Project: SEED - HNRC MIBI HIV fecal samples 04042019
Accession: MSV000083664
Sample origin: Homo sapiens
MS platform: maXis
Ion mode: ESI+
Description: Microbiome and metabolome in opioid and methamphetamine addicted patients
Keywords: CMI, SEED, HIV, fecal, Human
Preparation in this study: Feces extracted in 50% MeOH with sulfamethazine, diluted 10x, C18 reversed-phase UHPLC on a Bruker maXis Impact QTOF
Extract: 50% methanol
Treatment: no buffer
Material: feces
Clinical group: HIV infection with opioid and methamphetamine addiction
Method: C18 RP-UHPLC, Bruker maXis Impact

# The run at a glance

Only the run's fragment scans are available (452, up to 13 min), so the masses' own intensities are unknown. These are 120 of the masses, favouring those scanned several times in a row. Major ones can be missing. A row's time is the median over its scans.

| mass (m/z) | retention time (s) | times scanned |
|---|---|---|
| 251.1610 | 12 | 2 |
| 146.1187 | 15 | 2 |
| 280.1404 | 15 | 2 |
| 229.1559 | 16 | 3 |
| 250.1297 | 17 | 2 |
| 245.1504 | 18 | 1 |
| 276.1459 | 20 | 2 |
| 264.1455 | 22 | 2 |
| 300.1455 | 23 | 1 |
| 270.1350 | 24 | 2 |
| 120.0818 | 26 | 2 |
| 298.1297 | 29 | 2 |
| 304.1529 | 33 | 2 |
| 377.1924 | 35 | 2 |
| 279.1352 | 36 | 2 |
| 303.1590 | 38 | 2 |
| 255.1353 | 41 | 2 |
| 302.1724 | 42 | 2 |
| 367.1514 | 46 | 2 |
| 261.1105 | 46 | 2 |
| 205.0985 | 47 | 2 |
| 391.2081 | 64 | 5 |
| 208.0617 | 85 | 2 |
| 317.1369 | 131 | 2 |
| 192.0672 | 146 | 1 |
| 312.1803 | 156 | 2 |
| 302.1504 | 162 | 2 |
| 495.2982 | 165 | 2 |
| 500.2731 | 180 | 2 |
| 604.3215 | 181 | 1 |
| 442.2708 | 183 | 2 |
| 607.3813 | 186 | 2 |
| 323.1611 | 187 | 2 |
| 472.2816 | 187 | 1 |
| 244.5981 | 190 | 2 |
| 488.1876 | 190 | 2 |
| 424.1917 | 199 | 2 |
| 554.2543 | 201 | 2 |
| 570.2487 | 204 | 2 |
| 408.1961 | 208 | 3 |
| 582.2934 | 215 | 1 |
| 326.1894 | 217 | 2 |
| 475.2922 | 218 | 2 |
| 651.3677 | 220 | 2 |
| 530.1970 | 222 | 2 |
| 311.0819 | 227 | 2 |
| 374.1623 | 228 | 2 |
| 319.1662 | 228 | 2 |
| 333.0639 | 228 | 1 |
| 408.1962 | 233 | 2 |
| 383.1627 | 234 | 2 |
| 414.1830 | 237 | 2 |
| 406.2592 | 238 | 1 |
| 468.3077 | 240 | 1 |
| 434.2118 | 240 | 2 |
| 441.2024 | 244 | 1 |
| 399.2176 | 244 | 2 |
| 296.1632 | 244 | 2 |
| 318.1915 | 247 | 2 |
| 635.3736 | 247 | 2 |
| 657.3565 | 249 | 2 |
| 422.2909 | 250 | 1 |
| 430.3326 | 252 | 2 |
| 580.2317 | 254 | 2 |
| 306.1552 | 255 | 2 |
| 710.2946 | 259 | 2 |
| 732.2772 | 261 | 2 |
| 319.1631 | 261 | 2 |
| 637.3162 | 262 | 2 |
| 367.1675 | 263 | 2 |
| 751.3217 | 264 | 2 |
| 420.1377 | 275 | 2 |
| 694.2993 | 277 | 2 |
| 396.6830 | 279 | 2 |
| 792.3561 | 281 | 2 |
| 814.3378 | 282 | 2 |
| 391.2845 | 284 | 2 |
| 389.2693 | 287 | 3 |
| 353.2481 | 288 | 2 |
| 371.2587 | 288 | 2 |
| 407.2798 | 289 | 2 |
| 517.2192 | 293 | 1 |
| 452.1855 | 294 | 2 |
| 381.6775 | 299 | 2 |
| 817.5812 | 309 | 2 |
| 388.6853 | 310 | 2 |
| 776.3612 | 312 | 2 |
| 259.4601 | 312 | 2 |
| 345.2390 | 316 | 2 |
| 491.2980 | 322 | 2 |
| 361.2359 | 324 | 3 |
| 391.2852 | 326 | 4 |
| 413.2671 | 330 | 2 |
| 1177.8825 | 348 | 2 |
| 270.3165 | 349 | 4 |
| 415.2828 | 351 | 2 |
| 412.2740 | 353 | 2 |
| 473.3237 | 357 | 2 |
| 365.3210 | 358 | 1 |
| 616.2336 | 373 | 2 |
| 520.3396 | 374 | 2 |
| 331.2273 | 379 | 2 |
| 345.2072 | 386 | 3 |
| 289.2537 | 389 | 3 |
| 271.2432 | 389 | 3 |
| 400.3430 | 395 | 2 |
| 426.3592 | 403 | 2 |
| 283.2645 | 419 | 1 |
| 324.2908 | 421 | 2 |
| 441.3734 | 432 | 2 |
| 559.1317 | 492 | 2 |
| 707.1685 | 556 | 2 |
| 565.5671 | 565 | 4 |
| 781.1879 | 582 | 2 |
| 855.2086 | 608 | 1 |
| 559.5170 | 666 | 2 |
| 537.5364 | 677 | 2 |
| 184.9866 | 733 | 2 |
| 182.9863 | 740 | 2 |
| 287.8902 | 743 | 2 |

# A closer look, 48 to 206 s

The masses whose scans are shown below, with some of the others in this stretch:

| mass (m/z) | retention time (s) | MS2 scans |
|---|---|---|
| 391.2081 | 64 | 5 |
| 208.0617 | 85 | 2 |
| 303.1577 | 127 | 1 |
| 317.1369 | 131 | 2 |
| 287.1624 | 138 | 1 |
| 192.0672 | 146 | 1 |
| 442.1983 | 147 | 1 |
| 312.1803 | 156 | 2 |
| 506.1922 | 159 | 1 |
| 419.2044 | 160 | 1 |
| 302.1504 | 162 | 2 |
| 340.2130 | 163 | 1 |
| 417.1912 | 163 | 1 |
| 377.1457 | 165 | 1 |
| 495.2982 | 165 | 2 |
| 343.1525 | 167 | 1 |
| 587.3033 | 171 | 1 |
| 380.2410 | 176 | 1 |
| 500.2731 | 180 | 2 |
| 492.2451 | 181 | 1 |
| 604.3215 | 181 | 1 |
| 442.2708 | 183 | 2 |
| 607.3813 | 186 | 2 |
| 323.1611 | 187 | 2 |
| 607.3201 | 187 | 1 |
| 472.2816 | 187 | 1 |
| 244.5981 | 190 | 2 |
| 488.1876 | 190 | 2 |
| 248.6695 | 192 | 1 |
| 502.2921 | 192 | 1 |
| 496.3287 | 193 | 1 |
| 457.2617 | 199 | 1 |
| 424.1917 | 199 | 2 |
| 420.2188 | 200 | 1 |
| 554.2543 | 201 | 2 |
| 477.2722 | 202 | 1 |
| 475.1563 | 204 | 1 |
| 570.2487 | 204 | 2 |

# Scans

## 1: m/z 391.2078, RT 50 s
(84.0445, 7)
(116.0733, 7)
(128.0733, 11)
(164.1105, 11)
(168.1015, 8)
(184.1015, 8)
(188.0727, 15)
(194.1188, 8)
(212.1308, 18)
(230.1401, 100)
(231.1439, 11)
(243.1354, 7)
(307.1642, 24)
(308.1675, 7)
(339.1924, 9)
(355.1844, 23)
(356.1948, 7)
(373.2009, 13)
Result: C17H31N2O8+; most likely C17H30N2O8 as [M+H]+. No structure assigned. Likely class: Carboxylic acids and derivatives.
Possible structures for C17H30N2O8 [M+H]+ (probability):
- CC(C)CC(NCC(=O)C(O)C(O)C(O)CO)C(=O)N1CCCC1C(=O)O (in silico), p=0.15
- not listed, p=0.85
Assigned peaks:
- m/z 84.0445 C4H6NO+
- m/z 188.0727 C11H10NO2+
- m/z 194.1188 C11H16NO2+
- m/z 212.1308 C11H18NO3+
- m/z 230.1401 C11H20NO4+
- m/z 243.1354 C11H19N2O4+
- m/z 373.2009 C17H29N2O7+ (H2O lost)

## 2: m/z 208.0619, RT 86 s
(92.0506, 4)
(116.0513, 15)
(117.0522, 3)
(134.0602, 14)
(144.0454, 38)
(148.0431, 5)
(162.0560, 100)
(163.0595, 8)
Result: C10H10NO4+; most likely C10H9NO4 as [M+H]+. No structure assigned. Likely class: Indoles and derivatives.
Possible structures for C10H9NO4 [M+H]+ (probability):
- 2-(7-hydroxy-2-oxo-1,3-dihydroindol-3-yl)acetic acid, O=C(O)CC1C(=O)Nc2c(O)cccc21, p=0.14
- 2-(6-hydroxy-2-oxo-1,3-dihydroindol-3-yl)acetic acid, O=C(O)CC1C(=O)Nc2cc(O)ccc21, p=0.05
- 2-(5-hydroxy-2-oxo-1,3-dihydroindol-3-yl)acetic acid, O=C(O)CC1C(=O)Nc2ccc(O)cc21 (in silico), p=0.03
- not listed, p=0.78
Assigned peaks:
- m/z 92.0506 C6H6N+
- m/z 116.0513 C8H6N+ (C2H4O4 lost)
- m/z 134.0602 C8H8NO+ (C2H2O3 lost)
- m/z 144.0454 C9H6NO+ (CH2O2 + H2O lost)
- m/z 162.0560 C9H8NO2+ (CH2O2 lost)

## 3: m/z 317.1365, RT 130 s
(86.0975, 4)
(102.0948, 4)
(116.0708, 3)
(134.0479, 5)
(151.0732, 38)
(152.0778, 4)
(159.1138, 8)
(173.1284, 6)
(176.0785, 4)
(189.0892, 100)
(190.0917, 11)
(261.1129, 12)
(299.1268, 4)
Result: No confident formula. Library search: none.

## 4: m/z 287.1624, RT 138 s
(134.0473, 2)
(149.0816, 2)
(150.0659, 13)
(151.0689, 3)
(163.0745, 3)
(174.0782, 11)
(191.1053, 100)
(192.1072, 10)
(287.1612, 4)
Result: Level 2: abacavir | C14H18N6O | [M+H]+ | Nc1nc(NC2CC2)c2ncn(C3C=CC(CO)C3)c2n1. Compound class: Nucleosides, nucleotides, and analogues / Nucleoside and nucleotide analogues.
Assigned peaks:
- m/z 134.0473 C5H4N5+
- m/z 163.0745 C6H7N6+
- m/z 174.0782 C8H8N5+
- m/z 191.1053 C8H11N6+ (C6H8O lost)
- m/z 287.1612 precursor

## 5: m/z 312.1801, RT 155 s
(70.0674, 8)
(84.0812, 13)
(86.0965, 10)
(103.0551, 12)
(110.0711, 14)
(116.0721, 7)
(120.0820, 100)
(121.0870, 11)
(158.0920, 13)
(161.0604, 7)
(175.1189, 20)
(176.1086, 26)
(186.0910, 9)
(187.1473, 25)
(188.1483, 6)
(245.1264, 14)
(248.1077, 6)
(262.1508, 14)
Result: Ion formula probably C16H26NO5+. A better scan would help confirm this.
Assigned peaks:
- m/z 84.0812 C5H10N+
- m/z 86.0965 C5H12N+
- m/z 103.0551 C8H7+
- m/z 116.0721 C5H10NO2+
- m/z 120.0820 C8H10N+
- m/z 161.0604 C10H9O2+
- m/z 176.1086 C11H14NO+

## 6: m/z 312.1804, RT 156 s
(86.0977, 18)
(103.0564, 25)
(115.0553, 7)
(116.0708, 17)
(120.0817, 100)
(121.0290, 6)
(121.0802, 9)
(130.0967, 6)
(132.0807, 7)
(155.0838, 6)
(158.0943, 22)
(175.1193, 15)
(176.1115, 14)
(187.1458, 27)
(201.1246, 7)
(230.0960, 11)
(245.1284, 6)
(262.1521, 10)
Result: Composition C16H26NO5+; not identified further. A better scan would help confirm this.
Assigned peaks:
- m/z 86.0977 C5H12N+
- m/z 115.0553 C9H7+
- m/z 116.0708 C5H10NO2+
- m/z 120.0817 C8H10N+
- m/z 121.0290 C7H5O2+
- m/z 132.0807 C9H10N+
- m/z 230.0960 C14H14O3+•

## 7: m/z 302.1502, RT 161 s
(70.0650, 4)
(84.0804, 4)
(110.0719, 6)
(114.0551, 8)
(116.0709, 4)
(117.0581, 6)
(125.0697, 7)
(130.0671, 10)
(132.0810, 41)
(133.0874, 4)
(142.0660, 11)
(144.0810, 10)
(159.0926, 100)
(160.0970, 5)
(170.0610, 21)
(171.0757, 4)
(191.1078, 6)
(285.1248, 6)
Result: Likely trp-pro, NC(Cc1c[nH]c2ccccc12)C(=O)N1CCCC1C(=O)O or a close isomer (C16H19N3O3, [M+H]+). Likely class: Carboxylic acids and derivatives.
Assigned peaks:
- m/z 70.0650 C4H8N+
- m/z 110.0719 C5H8N3+
- m/z 114.0551 C5H8NO2+
- m/z 130.0671 C9H8N+
- m/z 132.0810 C9H10N+
- m/z 142.0660 C10H8N+
- m/z 144.0810 C10H10N+
- m/z 159.0926 C10H11N2+
- m/z 170.0610 C11H8NO+
- m/z 191.1078 C12H15O2+
- m/z 285.1248 C16H17N2O3+ (NH3 lost)

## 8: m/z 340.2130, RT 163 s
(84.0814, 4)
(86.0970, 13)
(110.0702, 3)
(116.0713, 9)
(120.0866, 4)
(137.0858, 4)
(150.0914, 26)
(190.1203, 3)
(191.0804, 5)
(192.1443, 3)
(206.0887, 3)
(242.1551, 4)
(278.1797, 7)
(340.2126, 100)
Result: By mass alone: 116.0713 C5H10NO2+, 86.0970 C5H12N+, 84.0814 C5H10N+. Commonly read as 86.0970 (leucine or isoleucine immonium), though other structures fit. Ranked ion formulas (unconfirmed): C18H30NO5+, score 0.45. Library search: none.

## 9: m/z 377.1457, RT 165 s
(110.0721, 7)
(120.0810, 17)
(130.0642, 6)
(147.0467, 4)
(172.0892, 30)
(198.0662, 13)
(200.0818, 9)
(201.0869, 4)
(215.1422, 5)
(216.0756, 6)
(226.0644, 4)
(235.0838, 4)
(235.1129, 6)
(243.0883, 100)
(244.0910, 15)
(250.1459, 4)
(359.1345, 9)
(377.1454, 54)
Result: [M+H]+ of C17H20N4O6: Riboflavin, Cc1cc2nc3c(=O)[nH]c(=O)nc-3n(CC(O)C(O)C(O)CO)c2cc1C. Likely class: Pteridines and derivatives.
Possible structures for C17H20N4O6 [M+H]+ (probability):
- Riboflavin, Cc1cc2nc3c(=O)[nH]c(=O)nc-3n(CC(O)C(O)C(O)CO)c2cc1C, p=0.92
- not listed, p=0.08
Assigned peaks:
- m/z 110.0721 C5H8N3+
- m/z 120.0810 C8H10N+
- m/z 198.0662 C8H10N2O4+•
- m/z 200.0818 C11H10N3O+
- m/z 250.1459 C14H20NO3+
- m/z 377.1454 precursor

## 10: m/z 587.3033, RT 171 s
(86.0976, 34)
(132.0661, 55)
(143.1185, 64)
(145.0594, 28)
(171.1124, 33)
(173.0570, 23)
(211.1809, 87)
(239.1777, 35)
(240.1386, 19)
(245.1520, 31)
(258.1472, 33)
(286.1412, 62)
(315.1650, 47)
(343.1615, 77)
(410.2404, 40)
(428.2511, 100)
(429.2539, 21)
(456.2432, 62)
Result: By mass alone: 132.0661 C5H10NO3+, 86.0976 C5H12N+. Commonly read as 86.0976 (leucine or isoleucine immonium), though other structures fit. No confident formula. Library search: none.

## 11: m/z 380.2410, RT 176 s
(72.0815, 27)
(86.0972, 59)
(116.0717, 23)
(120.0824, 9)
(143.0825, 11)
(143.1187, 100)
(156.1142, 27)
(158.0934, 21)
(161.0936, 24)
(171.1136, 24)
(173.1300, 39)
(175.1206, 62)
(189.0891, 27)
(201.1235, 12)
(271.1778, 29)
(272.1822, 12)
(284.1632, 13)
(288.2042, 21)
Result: By mass alone: 120.0824 C8H10N+, 116.0717 C5H10NO2+, 86.0972 C5H12N+, 72.0815 C4H10N+. Commonly read as 86.0972 (leucine or isoleucine immonium), though other structures fit. No confident formula. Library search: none.

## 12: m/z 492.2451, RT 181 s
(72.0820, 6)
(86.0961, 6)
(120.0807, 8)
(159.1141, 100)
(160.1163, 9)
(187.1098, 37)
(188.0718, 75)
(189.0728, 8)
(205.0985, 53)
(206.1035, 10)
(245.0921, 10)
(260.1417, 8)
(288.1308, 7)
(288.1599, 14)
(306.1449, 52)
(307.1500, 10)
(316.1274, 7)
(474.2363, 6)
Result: C23H34N5O7+; most likely C23H33N5O7 as [M+H]+. No structure assigned.
Possible structures for C23H33N5O7 [M+H]+ (probability):
- CC(C)C(NC(=O)C(N)CO)C(=O)NC(C(=O)NC(Cc1c[nH]c2ccccc12)C(=O)O)C(C)O (in silico), p=0.21
- not listed, p=0.79
Assigned peaks:
- m/z 72.0820 C4H10N+
- m/z 86.0961 C5H12N+
- m/z 120.0807 C8H10N+
- m/z 159.1141 C7H15N2O2+
- m/z 187.1098 C8H15N2O3+
- m/z 188.0718 C11H10NO2+
- m/z 205.0985 C11H13N2O2+
- m/z 260.1417 C14H18N3O2+
- m/z 288.1308 C10H18N5O5+
- m/z 316.1274 C11H18N5O6+
- m/z 474.2363 C23H32N5O6+ (H2O lost)

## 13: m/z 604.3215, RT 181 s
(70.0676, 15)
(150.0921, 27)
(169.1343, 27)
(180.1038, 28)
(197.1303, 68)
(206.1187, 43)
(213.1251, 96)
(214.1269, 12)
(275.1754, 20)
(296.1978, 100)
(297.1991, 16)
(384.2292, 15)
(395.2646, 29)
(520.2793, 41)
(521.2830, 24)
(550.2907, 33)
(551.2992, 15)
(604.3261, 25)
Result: C26H46N5O11+; most likely C26H45N5O11 as [M+H]+. No structure assigned. A better scan would help confirm this.
Assigned peaks:
- m/z 150.0921 C9H12NO+
- m/z 169.1343 C9H17N2O+
- m/z 180.1038 C10H14NO2+
- m/z 197.1303 C10H17N2O2+
- m/z 206.1187 C12H16NO2+
- m/z 213.1251 C10H17N2O3+
- m/z 296.1978 C15H26N3O3+
- m/z 395.2646 C19H39O8+
- m/z 521.2830 C22H41N4O10+ (C4H5NO lost)
- m/z 550.2907 C26H40N5O8+ (3 H2O lost)
- m/z 604.3261 precursor

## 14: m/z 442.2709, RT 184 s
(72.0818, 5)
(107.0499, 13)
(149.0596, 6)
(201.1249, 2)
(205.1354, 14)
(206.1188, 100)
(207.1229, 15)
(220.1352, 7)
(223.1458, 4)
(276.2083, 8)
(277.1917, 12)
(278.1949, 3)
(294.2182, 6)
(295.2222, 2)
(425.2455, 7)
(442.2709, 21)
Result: C25H36N3O4+; most likely C25H35N3O4 as [M+H]+. No structure assigned.
Possible structures for C25H35N3O4 [M+H]+ (probability):
- NCCCCN(CCCNC(=O)CCc1ccc(O)cc1)C(=O)CCc1ccc(O)cc1 (in silico), p=0.11
- O=C(CCc1ccc(O)cc1)NCCCCNCCCNC(=O)CCc1ccc(O)cc1 (in silico), p=0.05
- not listed, p=0.84
Assigned peaks:
- m/z 72.0818 C4H10N+
- m/z 107.0499 C7H7O+
- m/z 205.1354 C12H17N2O+
- m/z 206.1188 C12H16NO2+
- m/z 220.1352 C13H18NO2+
- m/z 276.2083 C16H26N3O+
- m/z 277.1917 C16H25N2O2+
- m/z 294.2182 C16H28N3O2+
- m/z 425.2455 C25H33N2O4+ (NH3 lost)
- m/z 442.2709 precursor

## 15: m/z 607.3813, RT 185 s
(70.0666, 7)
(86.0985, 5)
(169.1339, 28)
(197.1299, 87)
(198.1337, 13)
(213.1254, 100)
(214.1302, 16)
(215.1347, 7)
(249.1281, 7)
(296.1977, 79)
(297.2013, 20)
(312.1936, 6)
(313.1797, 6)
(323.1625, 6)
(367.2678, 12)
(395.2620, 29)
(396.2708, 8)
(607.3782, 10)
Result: Tentatively CC(C)C(NC(=O)C1CCCN1)C(=O)NC(C(=O)NC(C(=O)N1CCCC1C(=O)N1CCCC1C(=O)O)C(C)C)C(C)C or a related isomer (C30H50N6O7, [M+H]+). Likely class: Polypeptides.
Assigned peaks:
- m/z 70.0666 C4H8N+
- m/z 169.1339 C9H17N2O+
- m/z 197.1299 C10H17N2O2+
- m/z 213.1254 C10H17N2O3+
- m/z 249.1281 C18H17O+
- m/z 312.1936 C15H26N3O4+

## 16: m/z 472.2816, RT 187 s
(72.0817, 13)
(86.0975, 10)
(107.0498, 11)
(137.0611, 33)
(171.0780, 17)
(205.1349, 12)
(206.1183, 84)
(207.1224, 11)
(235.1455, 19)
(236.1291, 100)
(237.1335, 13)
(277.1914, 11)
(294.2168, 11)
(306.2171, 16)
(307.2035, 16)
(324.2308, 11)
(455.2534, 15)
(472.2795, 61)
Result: Ranked ion formulas (unconfirmed): C26H38N3O5+, score 0.73. If right, neutral C26H37N3O5, [M+H]+. Assuming C26H38N3O5+: fragments: 324.2308 C17H30N3O3+, 307.2035 C17H27N2O3+, 277.1914 C16H25N2O2+, 236.1291 C13H18NO3+, 235.1455 C13H19N2O2+, 206.1183 C12H16NO2+, 205.1349 C12H17N2O+, 171.0780 C7H11N2O3+, 137.0611 C8H9O2+, 107.0498 C7H7O+, 86.0975 C5H12N+, 72.0817 C4H10N+. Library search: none.

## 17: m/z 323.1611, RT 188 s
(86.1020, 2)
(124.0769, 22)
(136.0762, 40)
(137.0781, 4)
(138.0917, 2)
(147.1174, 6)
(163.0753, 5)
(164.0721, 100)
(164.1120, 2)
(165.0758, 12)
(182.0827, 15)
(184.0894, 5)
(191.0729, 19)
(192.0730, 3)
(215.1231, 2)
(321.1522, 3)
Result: Ion formula probably C16H23N2O5+.
Assigned peaks:
- m/z 124.0769 C7H10NO+
- m/z 136.0762 C8H10NO+
- m/z 147.1174 C11H15+
- m/z 164.0721 C9H10NO2+
- m/z 182.0827 C9H12NO3+

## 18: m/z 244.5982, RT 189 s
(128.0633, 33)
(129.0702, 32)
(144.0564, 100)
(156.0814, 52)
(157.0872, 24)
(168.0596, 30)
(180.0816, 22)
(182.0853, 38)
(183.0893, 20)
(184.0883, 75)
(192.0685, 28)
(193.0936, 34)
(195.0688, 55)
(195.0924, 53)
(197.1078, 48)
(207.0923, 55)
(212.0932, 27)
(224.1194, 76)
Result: No confident formula. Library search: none.

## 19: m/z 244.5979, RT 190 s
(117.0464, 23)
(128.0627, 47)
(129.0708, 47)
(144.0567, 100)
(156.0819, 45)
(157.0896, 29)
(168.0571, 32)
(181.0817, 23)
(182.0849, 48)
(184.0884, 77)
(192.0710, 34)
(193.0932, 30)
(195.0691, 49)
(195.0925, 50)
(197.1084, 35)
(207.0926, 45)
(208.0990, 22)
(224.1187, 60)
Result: No confident formula. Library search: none.

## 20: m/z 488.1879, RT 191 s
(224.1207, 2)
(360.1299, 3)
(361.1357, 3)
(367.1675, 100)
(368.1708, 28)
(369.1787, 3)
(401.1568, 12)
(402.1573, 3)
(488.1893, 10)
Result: Ranked ion formulas (unconfirmed): C20H30N3O11+, score 0.09. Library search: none.

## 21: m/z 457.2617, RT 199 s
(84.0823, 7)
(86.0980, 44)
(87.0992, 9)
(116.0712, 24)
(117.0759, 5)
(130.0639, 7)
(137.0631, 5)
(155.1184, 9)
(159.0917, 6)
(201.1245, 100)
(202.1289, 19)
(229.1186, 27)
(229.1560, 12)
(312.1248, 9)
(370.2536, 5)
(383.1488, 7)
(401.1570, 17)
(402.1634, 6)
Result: By mass alone: 116.0712 C5H10NO2+, 86.0980 C5H12N+, 84.0823 C5H10N+. Commonly read as 86.0980 (leucine or isoleucine immonium), though other structures fit. No confident formula. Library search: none.

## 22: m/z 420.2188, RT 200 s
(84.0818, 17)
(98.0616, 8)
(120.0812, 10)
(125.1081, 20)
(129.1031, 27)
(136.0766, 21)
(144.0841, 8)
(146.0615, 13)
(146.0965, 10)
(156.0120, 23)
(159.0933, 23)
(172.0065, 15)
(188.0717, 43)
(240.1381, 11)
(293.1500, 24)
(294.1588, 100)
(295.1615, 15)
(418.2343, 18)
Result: By mass alone: 125.1081 C7H13N2+, 120.0812 C8H10N+, 98.0616 C5H8NO+, 84.0818 C5H10N+. Commonly read as 84.0818 (lysine or pipecolate immonium), though other structures fit. No confident formula. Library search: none.

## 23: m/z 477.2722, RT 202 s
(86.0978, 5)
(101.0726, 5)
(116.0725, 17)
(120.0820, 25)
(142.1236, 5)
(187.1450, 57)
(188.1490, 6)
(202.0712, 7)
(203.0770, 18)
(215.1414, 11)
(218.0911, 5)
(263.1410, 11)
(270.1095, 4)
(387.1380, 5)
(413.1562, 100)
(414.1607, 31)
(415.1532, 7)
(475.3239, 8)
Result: Ion formula probably C24H37N4O6+.

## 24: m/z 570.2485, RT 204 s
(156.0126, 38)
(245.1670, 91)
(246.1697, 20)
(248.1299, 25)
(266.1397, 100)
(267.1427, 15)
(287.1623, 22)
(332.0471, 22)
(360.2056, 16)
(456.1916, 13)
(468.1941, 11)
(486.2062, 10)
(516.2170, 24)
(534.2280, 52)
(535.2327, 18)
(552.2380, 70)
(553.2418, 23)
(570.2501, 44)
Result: Mass differences fit H2O to 552.2380, 2 H2O to 534.2280, 3 H2O to 516.2170. No confident formula. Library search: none.

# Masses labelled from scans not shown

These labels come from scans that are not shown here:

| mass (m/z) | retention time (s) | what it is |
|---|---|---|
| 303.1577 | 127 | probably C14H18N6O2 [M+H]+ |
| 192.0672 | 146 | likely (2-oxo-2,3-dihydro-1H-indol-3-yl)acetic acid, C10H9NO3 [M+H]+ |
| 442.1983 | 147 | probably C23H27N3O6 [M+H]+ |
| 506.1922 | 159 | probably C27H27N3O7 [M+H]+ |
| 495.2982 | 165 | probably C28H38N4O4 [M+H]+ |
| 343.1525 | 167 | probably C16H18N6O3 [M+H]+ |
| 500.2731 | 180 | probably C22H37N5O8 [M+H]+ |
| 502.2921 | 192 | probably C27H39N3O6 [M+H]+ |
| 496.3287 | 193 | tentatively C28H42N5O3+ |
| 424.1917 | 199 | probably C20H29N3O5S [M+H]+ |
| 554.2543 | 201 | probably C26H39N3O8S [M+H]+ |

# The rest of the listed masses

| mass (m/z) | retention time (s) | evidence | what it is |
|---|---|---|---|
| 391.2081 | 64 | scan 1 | probably C17H30N2O8 [M+H]+ |
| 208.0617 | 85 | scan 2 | probably C10H9NO4 [M+H]+ |
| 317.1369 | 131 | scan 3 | not assigned |
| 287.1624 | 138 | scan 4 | putatively abacavir, C14H18N6O [M+H]+ |
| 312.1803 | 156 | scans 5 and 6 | tentatively C16H26NO5+ |
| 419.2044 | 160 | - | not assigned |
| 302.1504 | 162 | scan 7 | likely trp-pro or an isomer, C16H19N3O3 [M+H]+ |
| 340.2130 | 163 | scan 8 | not assigned |
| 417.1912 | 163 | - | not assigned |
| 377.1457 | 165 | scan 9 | Riboflavin, C17H20N4O6 [M+H]+ |
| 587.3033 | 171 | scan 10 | not assigned |
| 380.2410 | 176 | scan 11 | not assigned |
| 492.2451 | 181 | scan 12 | probably C23H33N5O7 [M+H]+ |
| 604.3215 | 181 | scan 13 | probably C26H45N5O11 [M+H]+ |
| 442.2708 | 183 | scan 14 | probably C25H35N3O4 [M+H]+ |
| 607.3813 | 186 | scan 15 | tentatively CC(C)C(NC(=O)C1CCCN1)C(=O)NC(C(=O)NC(C(=O)N1CCCC1C(=O)N1CCCC1C(=O)O)C(C)C)C(C)C or an isomer, C30H50N6O7 [M+H]+ |
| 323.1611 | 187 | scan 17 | tentatively C16H23N2O5+ |
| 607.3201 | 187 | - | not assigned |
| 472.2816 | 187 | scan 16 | not assigned |
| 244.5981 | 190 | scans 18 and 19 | not assigned |
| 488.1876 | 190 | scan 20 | not assigned |
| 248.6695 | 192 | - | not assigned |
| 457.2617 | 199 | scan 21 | not assigned |
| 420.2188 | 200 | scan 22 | not assigned |
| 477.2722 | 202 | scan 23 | tentatively C24H37N4O6+ |
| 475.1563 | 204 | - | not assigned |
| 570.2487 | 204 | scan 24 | not assigned |